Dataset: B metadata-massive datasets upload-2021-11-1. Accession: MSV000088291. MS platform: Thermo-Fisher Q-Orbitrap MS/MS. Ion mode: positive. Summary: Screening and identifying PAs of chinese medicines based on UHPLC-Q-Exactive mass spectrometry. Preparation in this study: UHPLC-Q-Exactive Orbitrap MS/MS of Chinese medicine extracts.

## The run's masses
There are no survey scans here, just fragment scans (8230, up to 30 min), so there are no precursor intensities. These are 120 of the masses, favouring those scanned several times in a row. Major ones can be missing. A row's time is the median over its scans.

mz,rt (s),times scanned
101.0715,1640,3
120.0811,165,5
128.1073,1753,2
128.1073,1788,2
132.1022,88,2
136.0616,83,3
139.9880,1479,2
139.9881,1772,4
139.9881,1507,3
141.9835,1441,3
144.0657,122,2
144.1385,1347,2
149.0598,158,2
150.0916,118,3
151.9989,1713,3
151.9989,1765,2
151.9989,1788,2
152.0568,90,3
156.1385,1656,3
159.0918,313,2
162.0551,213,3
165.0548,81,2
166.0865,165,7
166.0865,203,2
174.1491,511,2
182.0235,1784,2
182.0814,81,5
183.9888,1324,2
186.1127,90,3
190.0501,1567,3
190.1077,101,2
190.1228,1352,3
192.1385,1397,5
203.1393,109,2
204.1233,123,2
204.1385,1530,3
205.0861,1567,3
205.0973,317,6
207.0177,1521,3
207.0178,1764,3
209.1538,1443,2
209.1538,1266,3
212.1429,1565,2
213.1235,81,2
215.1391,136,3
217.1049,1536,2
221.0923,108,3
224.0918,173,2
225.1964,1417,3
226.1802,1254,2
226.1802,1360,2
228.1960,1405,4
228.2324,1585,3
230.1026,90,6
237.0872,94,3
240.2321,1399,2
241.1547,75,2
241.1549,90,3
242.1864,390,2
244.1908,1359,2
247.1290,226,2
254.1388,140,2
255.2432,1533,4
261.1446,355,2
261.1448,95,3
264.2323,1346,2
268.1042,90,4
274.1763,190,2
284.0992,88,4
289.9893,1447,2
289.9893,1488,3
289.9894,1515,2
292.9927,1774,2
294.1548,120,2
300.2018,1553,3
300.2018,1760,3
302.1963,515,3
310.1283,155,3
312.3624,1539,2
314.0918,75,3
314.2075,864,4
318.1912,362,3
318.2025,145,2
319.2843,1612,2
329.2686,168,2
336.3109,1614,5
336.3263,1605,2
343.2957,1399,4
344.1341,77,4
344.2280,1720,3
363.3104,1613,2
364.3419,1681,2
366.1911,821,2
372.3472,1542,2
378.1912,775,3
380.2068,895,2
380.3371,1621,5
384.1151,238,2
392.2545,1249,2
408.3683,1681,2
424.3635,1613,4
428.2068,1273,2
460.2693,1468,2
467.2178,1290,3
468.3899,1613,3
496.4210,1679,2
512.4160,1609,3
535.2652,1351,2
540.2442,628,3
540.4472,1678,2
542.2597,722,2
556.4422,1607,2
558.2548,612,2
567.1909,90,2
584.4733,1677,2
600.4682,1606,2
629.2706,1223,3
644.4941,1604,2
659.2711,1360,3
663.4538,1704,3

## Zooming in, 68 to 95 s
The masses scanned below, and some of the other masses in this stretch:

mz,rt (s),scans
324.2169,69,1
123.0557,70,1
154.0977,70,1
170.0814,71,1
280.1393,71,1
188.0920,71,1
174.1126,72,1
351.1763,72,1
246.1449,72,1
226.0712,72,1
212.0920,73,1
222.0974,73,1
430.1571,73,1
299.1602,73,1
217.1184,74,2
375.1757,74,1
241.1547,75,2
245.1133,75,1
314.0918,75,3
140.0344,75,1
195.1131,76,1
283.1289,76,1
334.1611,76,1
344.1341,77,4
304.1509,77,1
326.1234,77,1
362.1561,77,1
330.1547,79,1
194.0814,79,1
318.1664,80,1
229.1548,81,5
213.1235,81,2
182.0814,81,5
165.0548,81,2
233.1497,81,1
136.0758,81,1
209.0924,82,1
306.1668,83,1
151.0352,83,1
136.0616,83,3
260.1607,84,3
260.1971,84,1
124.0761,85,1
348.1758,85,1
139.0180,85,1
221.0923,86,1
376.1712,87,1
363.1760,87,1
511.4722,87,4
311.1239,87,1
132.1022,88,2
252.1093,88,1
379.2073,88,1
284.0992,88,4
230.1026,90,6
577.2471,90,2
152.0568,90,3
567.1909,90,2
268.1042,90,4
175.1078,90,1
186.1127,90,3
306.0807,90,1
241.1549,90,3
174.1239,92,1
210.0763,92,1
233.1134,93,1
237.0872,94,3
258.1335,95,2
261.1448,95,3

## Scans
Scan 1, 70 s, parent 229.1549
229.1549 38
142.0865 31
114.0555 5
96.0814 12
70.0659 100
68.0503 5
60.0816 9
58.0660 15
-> The ion is C11H21N2O3+. Estimated probability 0.99. Class: Carboxylic acids and derivatives.
Peak formulas, by exact mass:
58.0660 = C3H8N+
60.0816 = C3H10N+
68.0503 = C4H6N+
70.0659 = C4H8N+
96.0814 = C6H10N+
114.0555 = C5H8NO2+
142.0865 = C7H12NO2+ loss of C4H9NO
229.1549 = C11H21N2O3+ precursor

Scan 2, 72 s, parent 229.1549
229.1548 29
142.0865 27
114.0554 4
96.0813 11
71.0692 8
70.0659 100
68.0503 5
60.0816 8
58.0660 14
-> The ion is C11H21N2O3+. Estimated probability 0.99.
Peak formulas, by exact mass:
58.0660 = C3H8N+
60.0816 = C3H10N+
68.0503 = C4H6N+
70.0659 = C4H8N+
96.0813 = C6H10N+
114.0554 = C5H8NO2+
142.0865 = C7H12NO2+ loss of C4H9NO
229.1548 = C11H21N2O3+ precursor

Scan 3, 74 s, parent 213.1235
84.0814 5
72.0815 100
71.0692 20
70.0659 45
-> C10H17N2O3+; most likely C10H16N2O3 as [M+H]+. No structure assigned. Estimated probability 0.84.
Peak formulas, by exact mass:
70.0659 = C4H8N+
72.0815 = C4H10N+
84.0814 = C5H10N+

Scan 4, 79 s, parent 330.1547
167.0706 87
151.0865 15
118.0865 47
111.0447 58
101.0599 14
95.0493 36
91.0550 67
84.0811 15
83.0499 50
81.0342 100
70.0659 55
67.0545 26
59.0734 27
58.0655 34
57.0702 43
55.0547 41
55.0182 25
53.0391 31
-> Best ion formula, uncertain: C15H24NO7+. Estimated probability 0.74.
Peak formulas, by exact mass:
53.0391 = C4H5+
55.0182 = C3H3O+
55.0547 = C4H7+
57.0702 = C4H9+
58.0655 = C3H8N+
67.0545 = C5H7+
70.0659 = C4H8N+
81.0342 = C5H5O+
83.0499 = C5H7O+
84.0811 = C5H10N+
91.0550 = C7H7+
95.0493 = C6H7O+
101.0599 = C5H9O2+
111.0447 = C6H7O2+
118.0865 = C5H12NO2+
167.0706 = C9H11O3+

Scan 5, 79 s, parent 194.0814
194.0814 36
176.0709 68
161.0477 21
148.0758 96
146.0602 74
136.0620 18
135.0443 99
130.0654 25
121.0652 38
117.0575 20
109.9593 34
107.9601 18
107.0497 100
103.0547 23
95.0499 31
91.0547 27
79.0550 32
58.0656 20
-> The ion is C10H12NO3+. Estimated probability 0.99.
Peak formulas, by exact mass:
58.0656 = C3H8N+
79.0550 = C6H7+
91.0547 = C7H7+
95.0499 = C6H7O+ loss of C4H5NO2
103.0547 = C8H7+ loss of C2H5NO3
107.0497 = C7H7O+ loss of C3H5NO2
117.0575 = C8H7N+•
121.0652 = C8H9O+ loss of C2H3NO2
130.0654 = C9H8N+ loss of CH2O2 + H2O
135.0443 = C8H7O2+ loss of C2H5NO
146.0602 = C9H8NO+ loss of CH4O2
148.0758 = C9H10NO+ loss of CH2O2
161.0477 = C9H7NO2+•
176.0709 = C10H10NO2+ loss of H2O
194.0814 = C10H12NO3+ precursor

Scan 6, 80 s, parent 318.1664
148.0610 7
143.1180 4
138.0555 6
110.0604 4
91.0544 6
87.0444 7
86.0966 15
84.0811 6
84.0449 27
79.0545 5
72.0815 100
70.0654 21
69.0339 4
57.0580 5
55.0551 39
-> C13H24N3O6+; most likely C13H23N3O6 as [M+H]+. No structure assigned. Estimated probability 0.94.
Candidates for C13H23N3O6 [M+H]+, with the chance of each:
0.14 Val-Ala-Glu, CC(NC(=O)C(N)C(C)C)C(=O)NC(CCC(=O)O)C(=O)O
0.05 Ala-Val-Glu, CC(N)C(=O)NC(C(=O)NC(CCC(=O)O)C(=O)O)C(C)C
0.81 none of these
Peak formulas, by exact mass:
55.0551 = C4H7+
69.0339 = C4H5O+
70.0654 = C4H8N+
72.0815 = C4H10N+
79.0545 = C6H7+
84.0449 = C4H6NO+
84.0811 = C5H10N+
86.0966 = C5H12N+
87.0444 = C4H7O2+
91.0544 = C7H7+
110.0604 = C6H8NO+
138.0555 = C7H8NO2+
143.1180 = C7H15N2O+
148.0610 = C5H10NO4+

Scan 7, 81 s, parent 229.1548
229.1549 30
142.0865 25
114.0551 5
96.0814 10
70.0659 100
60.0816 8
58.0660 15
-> The ion is C11H21N2O3+. Estimated probability 0.99. Class: Carboxylic acids and derivatives.
Peak formulas, by exact mass:
58.0660 = C3H8N+
60.0816 = C3H10N+
70.0659 = C4H8N+
96.0814 = C6H10N+
114.0551 = C5H8NO2+
142.0865 = C7H12NO2+ loss of C4H9NO
229.1549 = C11H21N2O3+ precursor

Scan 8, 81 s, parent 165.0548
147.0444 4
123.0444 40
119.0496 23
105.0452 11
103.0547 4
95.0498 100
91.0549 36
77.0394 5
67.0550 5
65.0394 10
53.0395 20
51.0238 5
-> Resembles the [M+H]+ spectrum of 4-Hydroxybenzoic acid (O=C(O)c1ccc(O)cc1, m/z 139.0390); the precursor differs by +C2H2. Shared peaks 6, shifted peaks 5. Likely C9H8O3, observed as [M+H]+. Treat the relationship as a lead only.
Peak formulas, by exact mass:
51.0238 = C4H3+
53.0395 = C4H5+
65.0394 = C5H5+
67.0550 = C5H7+ loss of C4H2O3
77.0394 = C6H5+ loss of C3H4O3
91.0549 = C7H7+ loss of C2H2O3
95.0498 = C6H7O+ loss of C3H2O2
103.0547 = C8H7+ loss of CH2O3
119.0496 = C8H7O+ loss of CH2O2
147.0444 = C9H7O2+ loss of H2O

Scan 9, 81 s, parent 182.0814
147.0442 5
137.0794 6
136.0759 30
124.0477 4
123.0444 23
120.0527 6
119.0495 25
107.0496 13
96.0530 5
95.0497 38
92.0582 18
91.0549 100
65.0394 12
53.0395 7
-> [M+H]+, C9H11NO3, NC(Cc1ccc(O)cc1)C(=O)O, Tyrosine [level 2]. (Organic acids and derivatives > Carboxylic acids and derivatives).
Peak formulas, by exact mass:
65.0394 = C5H5+
91.0549 = C7H7+ benzyl/tropylium
95.0497 = C6H7O+ (*c1ccc(O)cc1)
107.0496 = C7H7O+ hydroxybenzyl
119.0495 = C8H7O+ loss of CH5NO2
123.0444 = C7H7O2+ loss of C2H5NO
136.0759 = C8H10NO+ tyrosine immonium
147.0442 = C9H7O2+ loss of H2O + NH3

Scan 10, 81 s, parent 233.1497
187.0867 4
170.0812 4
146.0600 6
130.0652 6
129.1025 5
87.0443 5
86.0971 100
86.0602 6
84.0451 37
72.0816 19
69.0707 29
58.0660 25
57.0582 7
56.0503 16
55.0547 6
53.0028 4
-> C10H21N2O4+; most likely C10H20N2O4 as [M+H]+. No structure assigned. Estimated probability 0.96. Class: Carboxylic acids and derivatives.
Candidates for C10H20N2O4 [M+H]+, with the chance of each:
0.28 Ile-Thr, CCC(C)C(N)C(=O)NC(C(=O)O)C(C)O
0.72 none of these
Peak formulas, by exact mass:
53.0028 = C3HO+
55.0547 = C4H7+
56.0503 = C3H6N+
58.0660 = C3H8N+
69.0707 = C5H9+
72.0816 = C4H10N+
84.0451 = C4H6NO+
86.0602 = C4H8NO+
86.0971 = C5H12N+
87.0443 = C4H7O2+
129.1025 = C6H13N2O+
130.0652 = C9H8N+
170.0812 = C8H12NO3+

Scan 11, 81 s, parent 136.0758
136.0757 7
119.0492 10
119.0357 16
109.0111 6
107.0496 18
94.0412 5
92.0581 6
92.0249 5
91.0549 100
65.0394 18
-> The ion is C8H10NO+. May be an in-source fragment. Estimated probability 1.00.
Peak formulas, by exact mass:
65.0394 = C5H5+ loss of C3H5NO
91.0549 = C7H7+ loss of CH3NO
107.0496 = C7H7O+ loss of CH3N
119.0492 = C8H7O+ loss of NH3
136.0757 = C8H10NO+ precursor

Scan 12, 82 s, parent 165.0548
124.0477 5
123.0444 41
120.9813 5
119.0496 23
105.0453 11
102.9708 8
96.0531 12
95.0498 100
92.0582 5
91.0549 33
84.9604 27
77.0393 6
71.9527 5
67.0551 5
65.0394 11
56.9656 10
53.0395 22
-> Elutes with scan 9, and together they fit one molecule, C9H11NO3, as [M+H]+ there and [M+H-NH3]+ here. So this ion is probably C9H9O3+.
Peak formulas, by exact mass:
53.0395 = C4H5+
65.0394 = C5H5+
67.0551 = C5H7+ loss of C4H2O3
77.0393 = C6H5+ loss of C3H4O3
91.0549 = C7H7+ loss of C2H2O3
95.0498 = C6H7O+ loss of C3H2O2
119.0496 = C8H7O+ loss of CH2O2
123.0444 = C7H7O2+ loss of C2H2O

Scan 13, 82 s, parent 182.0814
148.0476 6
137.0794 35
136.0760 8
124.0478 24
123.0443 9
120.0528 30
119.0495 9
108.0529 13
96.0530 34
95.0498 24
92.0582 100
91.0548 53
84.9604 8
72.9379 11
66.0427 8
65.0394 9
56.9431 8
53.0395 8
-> The ion is C9H12NO3+. May be an in-source fragment. Some main peaks are unassigned, so the spectrum may be mixed.

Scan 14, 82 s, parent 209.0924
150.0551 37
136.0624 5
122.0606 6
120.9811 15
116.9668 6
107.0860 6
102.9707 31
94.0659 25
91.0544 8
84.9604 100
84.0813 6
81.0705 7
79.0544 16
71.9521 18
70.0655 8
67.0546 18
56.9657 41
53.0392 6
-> Best ion formula, uncertain: C10H13N2O3+. This ion alone may not settle the call. Some main peaks are unassigned, so the spectrum may be mixed.

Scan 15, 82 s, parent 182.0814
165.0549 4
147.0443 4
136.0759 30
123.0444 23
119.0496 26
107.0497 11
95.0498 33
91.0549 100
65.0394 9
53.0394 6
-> Neutral formula C9H11NO3 ([M+H]+); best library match Tyrosine, SMILES NC(Cc1ccc(O)cc1)C(=O)O. Compound class: Carboxylic acids and derivatives.
Peak formulas, by exact mass:
65.0394 = C5H5+
91.0549 = C7H7+ benzyl/tropylium
95.0498 = C6H7O+ (*c1ccc(O)cc1)
107.0497 = C7H7O+ hydroxybenzyl
119.0496 = C8H7O+ loss of CH5NO2
123.0444 = C7H7O2+ loss of C2H5NO
136.0759 = C8H10NO+ tyrosine immonium
147.0443 = C9H7O2+ loss of H2O + NH3
165.0549 = C9H9O3+ loss of NH3

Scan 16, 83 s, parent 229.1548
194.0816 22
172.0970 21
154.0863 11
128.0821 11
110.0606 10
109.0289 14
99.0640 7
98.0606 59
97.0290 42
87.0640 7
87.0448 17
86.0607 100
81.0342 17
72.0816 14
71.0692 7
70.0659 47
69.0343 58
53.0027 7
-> C11H21N2O3+; most likely C11H20N2O3 as [M+H]+. No structure assigned. Estimated probability 0.82.
Peak formulas, by exact mass:
53.0027 = C3HO+
69.0343 = C4H5O+
70.0659 = C4H8N+
72.0816 = C4H10N+
81.0342 = C5H5O+
86.0607 = C4H8NO+
87.0448 = C4H7O2+
97.0290 = C5H5O2+
98.0606 = C5H8NO+
109.0289 = C6H5O2+
110.0606 = C6H8NO+
154.0863 = C8H12NO2+ loss of C3H9NO
172.0970 = C8H14NO3+ loss of C3H7N

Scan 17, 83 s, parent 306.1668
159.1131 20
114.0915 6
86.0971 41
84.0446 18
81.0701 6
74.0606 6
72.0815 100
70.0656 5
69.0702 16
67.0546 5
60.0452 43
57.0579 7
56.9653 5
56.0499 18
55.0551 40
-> Fragments with one fitting formula: 159.1131 C7H15N2O2+, 114.0915 C6H12NO+, 86.0971 C5H12N+, 84.0446 C4H6NO+, 81.0701 C6H9+, 74.0606 C3H8NO+, 70.0656 C4H8N+, 69.0702 C5H9+, 56.0499 C3H6N+. No confident formula. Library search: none.

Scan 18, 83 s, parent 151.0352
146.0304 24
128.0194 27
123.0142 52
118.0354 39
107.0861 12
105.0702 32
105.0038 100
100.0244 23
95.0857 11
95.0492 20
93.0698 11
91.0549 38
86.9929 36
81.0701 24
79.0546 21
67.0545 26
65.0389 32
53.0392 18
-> Fragments with one fitting formula: 95.0492 C6H7O+, 79.0546 C6H7+, 67.0545 C5H7+, 65.0389 C5H5+. No confident formula. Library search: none.

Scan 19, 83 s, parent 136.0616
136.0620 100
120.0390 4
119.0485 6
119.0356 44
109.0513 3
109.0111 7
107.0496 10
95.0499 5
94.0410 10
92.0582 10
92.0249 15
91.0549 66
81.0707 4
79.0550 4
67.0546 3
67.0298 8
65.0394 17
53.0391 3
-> The ion is C5H6N5+. May be an in-source fragment.

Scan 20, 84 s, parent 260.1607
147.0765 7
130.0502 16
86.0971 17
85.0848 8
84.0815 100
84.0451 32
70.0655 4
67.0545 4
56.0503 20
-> C11H22N3O4+; most likely C11H21N3O4 as [M+H]+. No structure assigned. Estimated probability 0.93.
Peak formulas, by exact mass:
56.0503 = C3H6N+
67.0545 = C5H7+
70.0655 = C4H8N+
84.0451 = C4H6NO+
84.0815 = C5H10N+
86.0971 = C5H12N+
130.0502 = C5H8NO3+
147.0765 = C5H11N2O3+

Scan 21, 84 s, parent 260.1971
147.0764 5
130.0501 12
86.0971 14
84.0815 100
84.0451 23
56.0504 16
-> C12H26N3O3+; most likely C12H25N3O3 as [M+H]+. No structure assigned. Estimated probability 0.96. Class: Carboxylic acids and derivatives.
Candidates for C12H25N3O3 [M+H]+, with the chance of each:
0.09 Lysyl-Isoleucine, CCC(C)C(NC(=O)C(N)CCCCN)C(=O)O
0.05 isoleucyl-lysine, CCC(C)C(N)C(=O)NC(CCCCN)C(=O)O
0.05 H-Lys-Leu-OH, CC(C)CC(NC(=O)C(N)CCCCN)C(=O)O
0.03 6-amino-2-(2-aminohexanoylamino)hexanoic acid, CCCCC(N)C(=O)NC(CCCCN)C(=O)O
0.78 none of these
Peak formulas, by exact mass:
56.0504 = C3H6N+
84.0451 = C4H6NO+
84.0815 = C5H10N+
86.0971 = C5H12N+
130.0501 = C5H8NO3+
147.0764 = C5H11N2O3+

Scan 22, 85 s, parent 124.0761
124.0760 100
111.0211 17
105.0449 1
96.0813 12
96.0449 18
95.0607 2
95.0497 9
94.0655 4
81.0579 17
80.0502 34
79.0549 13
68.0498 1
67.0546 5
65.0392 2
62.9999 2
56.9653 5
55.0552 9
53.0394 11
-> The ion is C7H10NO+. Estimated probability 0.98.
Peak formulas, by exact mass:
53.0394 = C4H5+ loss of C3H5NO
55.0552 = C4H7+ loss of C3H3NO
65.0392 = C5H5+ loss of C2H5NO
67.0546 = C5H7+ loss of C2H3NO
68.0498 = C4H6N+ loss of C3H4O
79.0549 = C6H7+ loss of CH3NO
80.0502 = C5H6N+ loss of C2H4O
94.0655 = C6H8N+ loss of CH2O
95.0497 = C6H7O+ loss of CH3N
96.0449 = C5H6NO+ loss of C2H4
96.0813 = C6H10N+ loss of CO
124.0760 = C7H10NO+ precursor

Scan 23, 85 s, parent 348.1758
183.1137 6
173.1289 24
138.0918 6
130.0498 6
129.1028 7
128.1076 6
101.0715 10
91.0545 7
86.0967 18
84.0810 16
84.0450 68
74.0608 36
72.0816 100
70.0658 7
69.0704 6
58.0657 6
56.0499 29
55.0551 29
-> Tentatively Thr-Glu-Val, CC(C)C(NC(=O)C(CCC(=O)O)NC(=O)C(N)C(C)O)C(=O)O or a related isomer (C14H25N3O7, [M+H]+). Estimated probability 0.50.
Candidates for C14H25N3O7 [M+H]+, with the chance of each:
0.41 Thr-Glu-Val, CC(C)C(NC(=O)C(CCC(=O)O)NC(=O)C(N)C(C)O)C(=O)O
0.05 Thr-Val-Glu, CC(C)C(NC(=O)C(N)C(C)O)C(=O)NC(CCC(=O)O)C(=O)O
0.05 Val-Thr-Glu, CC(C)C(N)C(=O)NC(C(=O)NC(CCC(=O)O)C(=O)O)C(C)O
0.49 none of these
Peak formulas, by exact mass:
55.0551 = C4H7+
56.0499 = C3H6N+
58.0657 = C3H8N+
69.0704 = C5H9+
70.0658 = C4H8N+
72.0816 = C4H10N+
74.0608 = C3H8NO+
84.0450 = C4H6NO+
84.0810 = C5H10N+
86.0967 = C5H12N+
91.0545 = C7H7+
101.0715 = C4H9N2O+
128.1076 = C7H14NO+
129.1028 = C6H13N2O+
130.0498 = C5H8NO3+
138.0918 = C8H12NO+
173.1289 = C8H17N2O2+
183.1137 = C9H15N2O2+

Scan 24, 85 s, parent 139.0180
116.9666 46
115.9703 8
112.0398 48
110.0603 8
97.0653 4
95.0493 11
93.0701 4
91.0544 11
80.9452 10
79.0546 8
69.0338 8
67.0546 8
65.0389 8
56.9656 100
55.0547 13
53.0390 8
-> Fragments with one fitting formula: 65.0389 C5H5+, 55.0547 C4H7+. No confident formula. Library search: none.

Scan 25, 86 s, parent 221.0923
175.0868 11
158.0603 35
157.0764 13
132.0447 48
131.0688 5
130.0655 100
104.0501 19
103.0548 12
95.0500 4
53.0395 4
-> C11H13N2O3+; most likely C11H12N2O3 as [M+H]+. No structure assigned. Estimated probability 0.98. Class: Indoles and derivatives.
Candidates for C11H12N2O3 [M+H]+, with the chance of each:
0.39 Oxindolylalanine, NC(CC1C(=O)Nc2ccccc21)C(=O)O
0.05 2-amino-3-(3-hydroxyindol-3-yl)propanoic acid, NC(CC1(O)C=Nc2ccccc21)C(=O)O
0.04 2-(3-amino-2-oxo-3,4-dihydro-1H-quinolin-4-yl)acetic acid, NC1C(=O)Nc2ccccc2C1CC(=O)O
0.03 NC1CC2(O)C(O)c3ccccc3N2C1=O (in silico)
0.49 none of these
Peak formulas, by exact mass:
53.0395 = C4H5+
95.0500 = C6H7O+
103.0548 = C8H7+
104.0501 = C7H6N+
130.0655 = C9H8N+ loss of C2H5NO3
132.0447 = C8H6NO+ loss of C3H7NO2
157.0764 = C10H9N2+ loss of CH2O2 + H2O
158.0603 = C10H8NO+ loss of CH5NO2
175.0868 = C10H11N2O+ loss of CH2O2

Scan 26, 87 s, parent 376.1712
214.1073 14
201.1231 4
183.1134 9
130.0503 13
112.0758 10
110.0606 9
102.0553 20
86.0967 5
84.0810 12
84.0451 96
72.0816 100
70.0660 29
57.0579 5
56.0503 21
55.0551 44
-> Tentatively Val-Glu-Glu, CC(C)C(N)C(=O)NC(CCC(=O)O)C(=O)NC(CCC(=O)O)C(=O)O or a related isomer (C15H25N3O8, [M+H]+). Estimated probability 0.51.
Candidates for C15H25N3O8 [M+H]+, with the chance of each:
0.28 Val-Glu-Glu, CC(C)C(N)C(=O)NC(CCC(=O)O)C(=O)NC(CCC(=O)O)C(=O)O
0.72 none of these
Peak formulas, by exact mass:
55.0551 = C4H7+
56.0503 = C3H6N+
70.0660 = C4H8N+
72.0816 = C4H10N+
84.0451 = C4H6NO+
84.0810 = C5H10N+
86.0967 = C5H12N+
102.0553 = C4H8NO2+
110.0606 = C6H8NO+
112.0758 = C6H10NO+
130.0503 = C5H8NO3+
183.1134 = C9H15N2O2+
201.1231 = C9H17N2O3+
214.1073 = C10H16NO4+

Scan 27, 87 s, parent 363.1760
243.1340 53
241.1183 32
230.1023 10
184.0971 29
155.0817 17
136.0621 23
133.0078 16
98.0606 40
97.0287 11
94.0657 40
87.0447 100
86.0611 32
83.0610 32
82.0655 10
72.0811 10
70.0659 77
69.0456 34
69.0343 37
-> Fragments with one fitting formula: 155.0817 C7H11N2O2+, 136.0621 C5H6N5+, 98.0606 C5H8NO+, 97.0287 C5H5O2+, 94.0657 C6H8N+, 87.0447 C4H7O2+, 83.0610 C4H7N2+, 82.0655 C5H8N+, 72.0811 C4H10N+. No confident formula. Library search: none.

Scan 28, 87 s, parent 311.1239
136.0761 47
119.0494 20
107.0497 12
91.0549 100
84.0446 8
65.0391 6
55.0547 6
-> [M+H]+ of C14H18N2O6; probably tyrosylglutamic acid, NC(Cc1ccc(O)cc1)C(=O)NC(CCC(=O)O)C(=O)O or a near isomer. Estimated probability 0.73. Class: Carboxylic acids and derivatives.
Peak formulas, by exact mass:
55.0547 = C4H7+
65.0391 = C5H5+
84.0446 = C4H6NO+
91.0549 = C7H7+
107.0497 = C7H7O+
119.0494 = C8H7O+
136.0761 = C8H10NO+

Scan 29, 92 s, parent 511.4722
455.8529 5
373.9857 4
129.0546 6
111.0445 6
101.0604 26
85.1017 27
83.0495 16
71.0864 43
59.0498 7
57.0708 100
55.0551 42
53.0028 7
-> Best ion formula, uncertain: C32H63O4+. Estimated probability 0.75. Class: Fatty Acyls.
Peak formulas, by exact mass:
53.0028 = C3HO+
55.0551 = C4H7+
57.0708 = C4H9+
59.0498 = C3H7O+
71.0864 = C5H11+
83.0495 = C5H7O+
85.1017 = C6H13+
101.0604 = C5H9O2+
111.0445 = C6H7O2+
129.0546 = C6H9O3+

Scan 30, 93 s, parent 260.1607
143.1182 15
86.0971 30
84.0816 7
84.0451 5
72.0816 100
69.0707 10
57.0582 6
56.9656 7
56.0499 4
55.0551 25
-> C11H22N3O4+; most likely C11H21N3O4 as [M+H]+. No structure assigned. Estimated probability 0.94.
Peak formulas, by exact mass:
55.0551 = C4H7+
56.0499 = C3H6N+
69.0707 = C5H9+
72.0816 = C4H10N+
84.0451 = C4H6NO+
84.0816 = C5H10N+
86.0971 = C5H12N+
143.1182 = C7H15N2O+

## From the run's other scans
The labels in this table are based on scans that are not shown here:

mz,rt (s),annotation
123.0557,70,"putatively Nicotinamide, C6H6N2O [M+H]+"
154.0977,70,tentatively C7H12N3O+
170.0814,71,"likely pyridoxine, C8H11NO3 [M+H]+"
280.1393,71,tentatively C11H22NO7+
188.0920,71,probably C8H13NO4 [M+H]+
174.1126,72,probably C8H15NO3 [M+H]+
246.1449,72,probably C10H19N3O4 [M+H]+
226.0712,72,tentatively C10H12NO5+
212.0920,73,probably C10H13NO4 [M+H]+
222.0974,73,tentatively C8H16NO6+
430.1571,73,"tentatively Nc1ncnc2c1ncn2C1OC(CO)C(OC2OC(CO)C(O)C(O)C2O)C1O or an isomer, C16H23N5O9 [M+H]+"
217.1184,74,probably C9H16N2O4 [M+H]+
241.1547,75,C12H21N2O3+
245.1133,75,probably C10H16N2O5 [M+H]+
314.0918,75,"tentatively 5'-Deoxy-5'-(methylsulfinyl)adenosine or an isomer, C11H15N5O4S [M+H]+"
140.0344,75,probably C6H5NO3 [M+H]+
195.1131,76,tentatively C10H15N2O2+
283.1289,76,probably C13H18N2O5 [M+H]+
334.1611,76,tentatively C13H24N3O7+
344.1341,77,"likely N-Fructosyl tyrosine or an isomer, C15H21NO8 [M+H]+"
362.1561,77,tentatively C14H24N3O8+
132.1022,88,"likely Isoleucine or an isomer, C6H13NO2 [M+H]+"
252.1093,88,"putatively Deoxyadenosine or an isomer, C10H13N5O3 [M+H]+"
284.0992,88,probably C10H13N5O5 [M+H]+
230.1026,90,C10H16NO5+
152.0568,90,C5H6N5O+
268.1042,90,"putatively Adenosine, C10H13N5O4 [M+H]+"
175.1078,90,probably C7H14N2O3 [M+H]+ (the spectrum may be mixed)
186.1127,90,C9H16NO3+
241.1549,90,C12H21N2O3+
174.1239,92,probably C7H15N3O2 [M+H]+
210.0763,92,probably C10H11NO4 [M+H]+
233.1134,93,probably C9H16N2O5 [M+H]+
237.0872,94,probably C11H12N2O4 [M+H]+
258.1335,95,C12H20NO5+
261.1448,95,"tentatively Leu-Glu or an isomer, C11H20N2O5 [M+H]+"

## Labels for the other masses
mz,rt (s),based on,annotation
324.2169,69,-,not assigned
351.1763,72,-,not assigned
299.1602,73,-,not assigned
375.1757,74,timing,probably [2M+H]+ of the molecule that gives 188.0920 (C8H13NO4)
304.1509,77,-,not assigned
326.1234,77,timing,probably [M+H-H2O]+ of the molecule that gives 344.1341 (likely N-Fructosyl tyrosine or an isomer)
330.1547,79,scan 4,tentatively C15H24NO7+
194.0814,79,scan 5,C10H12NO3+
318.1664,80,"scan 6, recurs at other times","probably C13H23N3O6 [M+H]+ (perhaps background, or a peak's tail)"
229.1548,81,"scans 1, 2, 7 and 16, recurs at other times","probably C11H20N2O3 [M+H]+ (perhaps background, or a peak's tail)"
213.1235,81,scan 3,probably C10H16N2O3 [M+H]+
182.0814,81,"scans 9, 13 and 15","putatively Tyrosine, C9H11NO3 [M+H]+"
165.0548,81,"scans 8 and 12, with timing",probably [M+H-NH3]+ of the molecule that gives 182.0814 (putatively Tyrosine)
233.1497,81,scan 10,probably C10H20N2O4 [M+H]+
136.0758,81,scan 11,C8H10NO+
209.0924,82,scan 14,tentatively C10H13N2O3+ (the spectrum may be mixed)
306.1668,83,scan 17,not assigned
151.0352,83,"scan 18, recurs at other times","not assigned (perhaps background, or a peak's tail)"
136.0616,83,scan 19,probably C5H6N5+
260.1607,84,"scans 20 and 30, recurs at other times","probably C11H21N3O4 [M+H]+ (perhaps background, or a peak's tail)"
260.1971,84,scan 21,probably C12H25N3O3 [M+H]+
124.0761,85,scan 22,C7H10NO+
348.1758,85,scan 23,"tentatively Thr-Glu-Val or an isomer, C14H25N3O7 [M+H]+"
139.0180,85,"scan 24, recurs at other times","not assigned (perhaps background, or a peak's tail)"
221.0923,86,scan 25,probably C11H12N2O3 [M+H]+
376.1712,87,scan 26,"tentatively Val-Glu-Glu or an isomer, C15H25N3O8 [M+H]+"
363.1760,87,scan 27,not assigned
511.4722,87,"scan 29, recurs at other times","tentatively C32H63O4+ (perhaps background, or a peak's tail)"
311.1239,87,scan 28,"likely tyrosylglutamic acid or an isomer, C14H18N2O6 [M+H]+"
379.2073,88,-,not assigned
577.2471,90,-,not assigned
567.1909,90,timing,probably [2M+H]+ of the molecule that gives 284.0992 (C10H13N5O5)
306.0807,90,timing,probably [M+Na]+ of the molecule that gives 284.0992 (C10H13N5O5)

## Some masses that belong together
- At 71 s, 2 masses probably come from one molecule, C8H13NO4: 188.0920 [M+H]+ and 375.1757 [2M+H]+.
- At 77 s, 2 masses probably come from one molecule, likely N-Fructosyl tyrosine or an isomer (C15H21NO8): 344.1341 [M+H]+ and 326.1234 [M+H-H2O]+.
- At 81 s, 2 masses probably come from one molecule, putatively Tyrosine (C9H11NO3): 182.0814 [M+H]+ and 165.0548 [M+H-NH3]+.
- At 88 s, 3 masses probably come from one molecule, C10H13N5O5: 284.0992 [M+H]+, 306.0807 [M+Na]+ and 567.1909 [2M+H]+.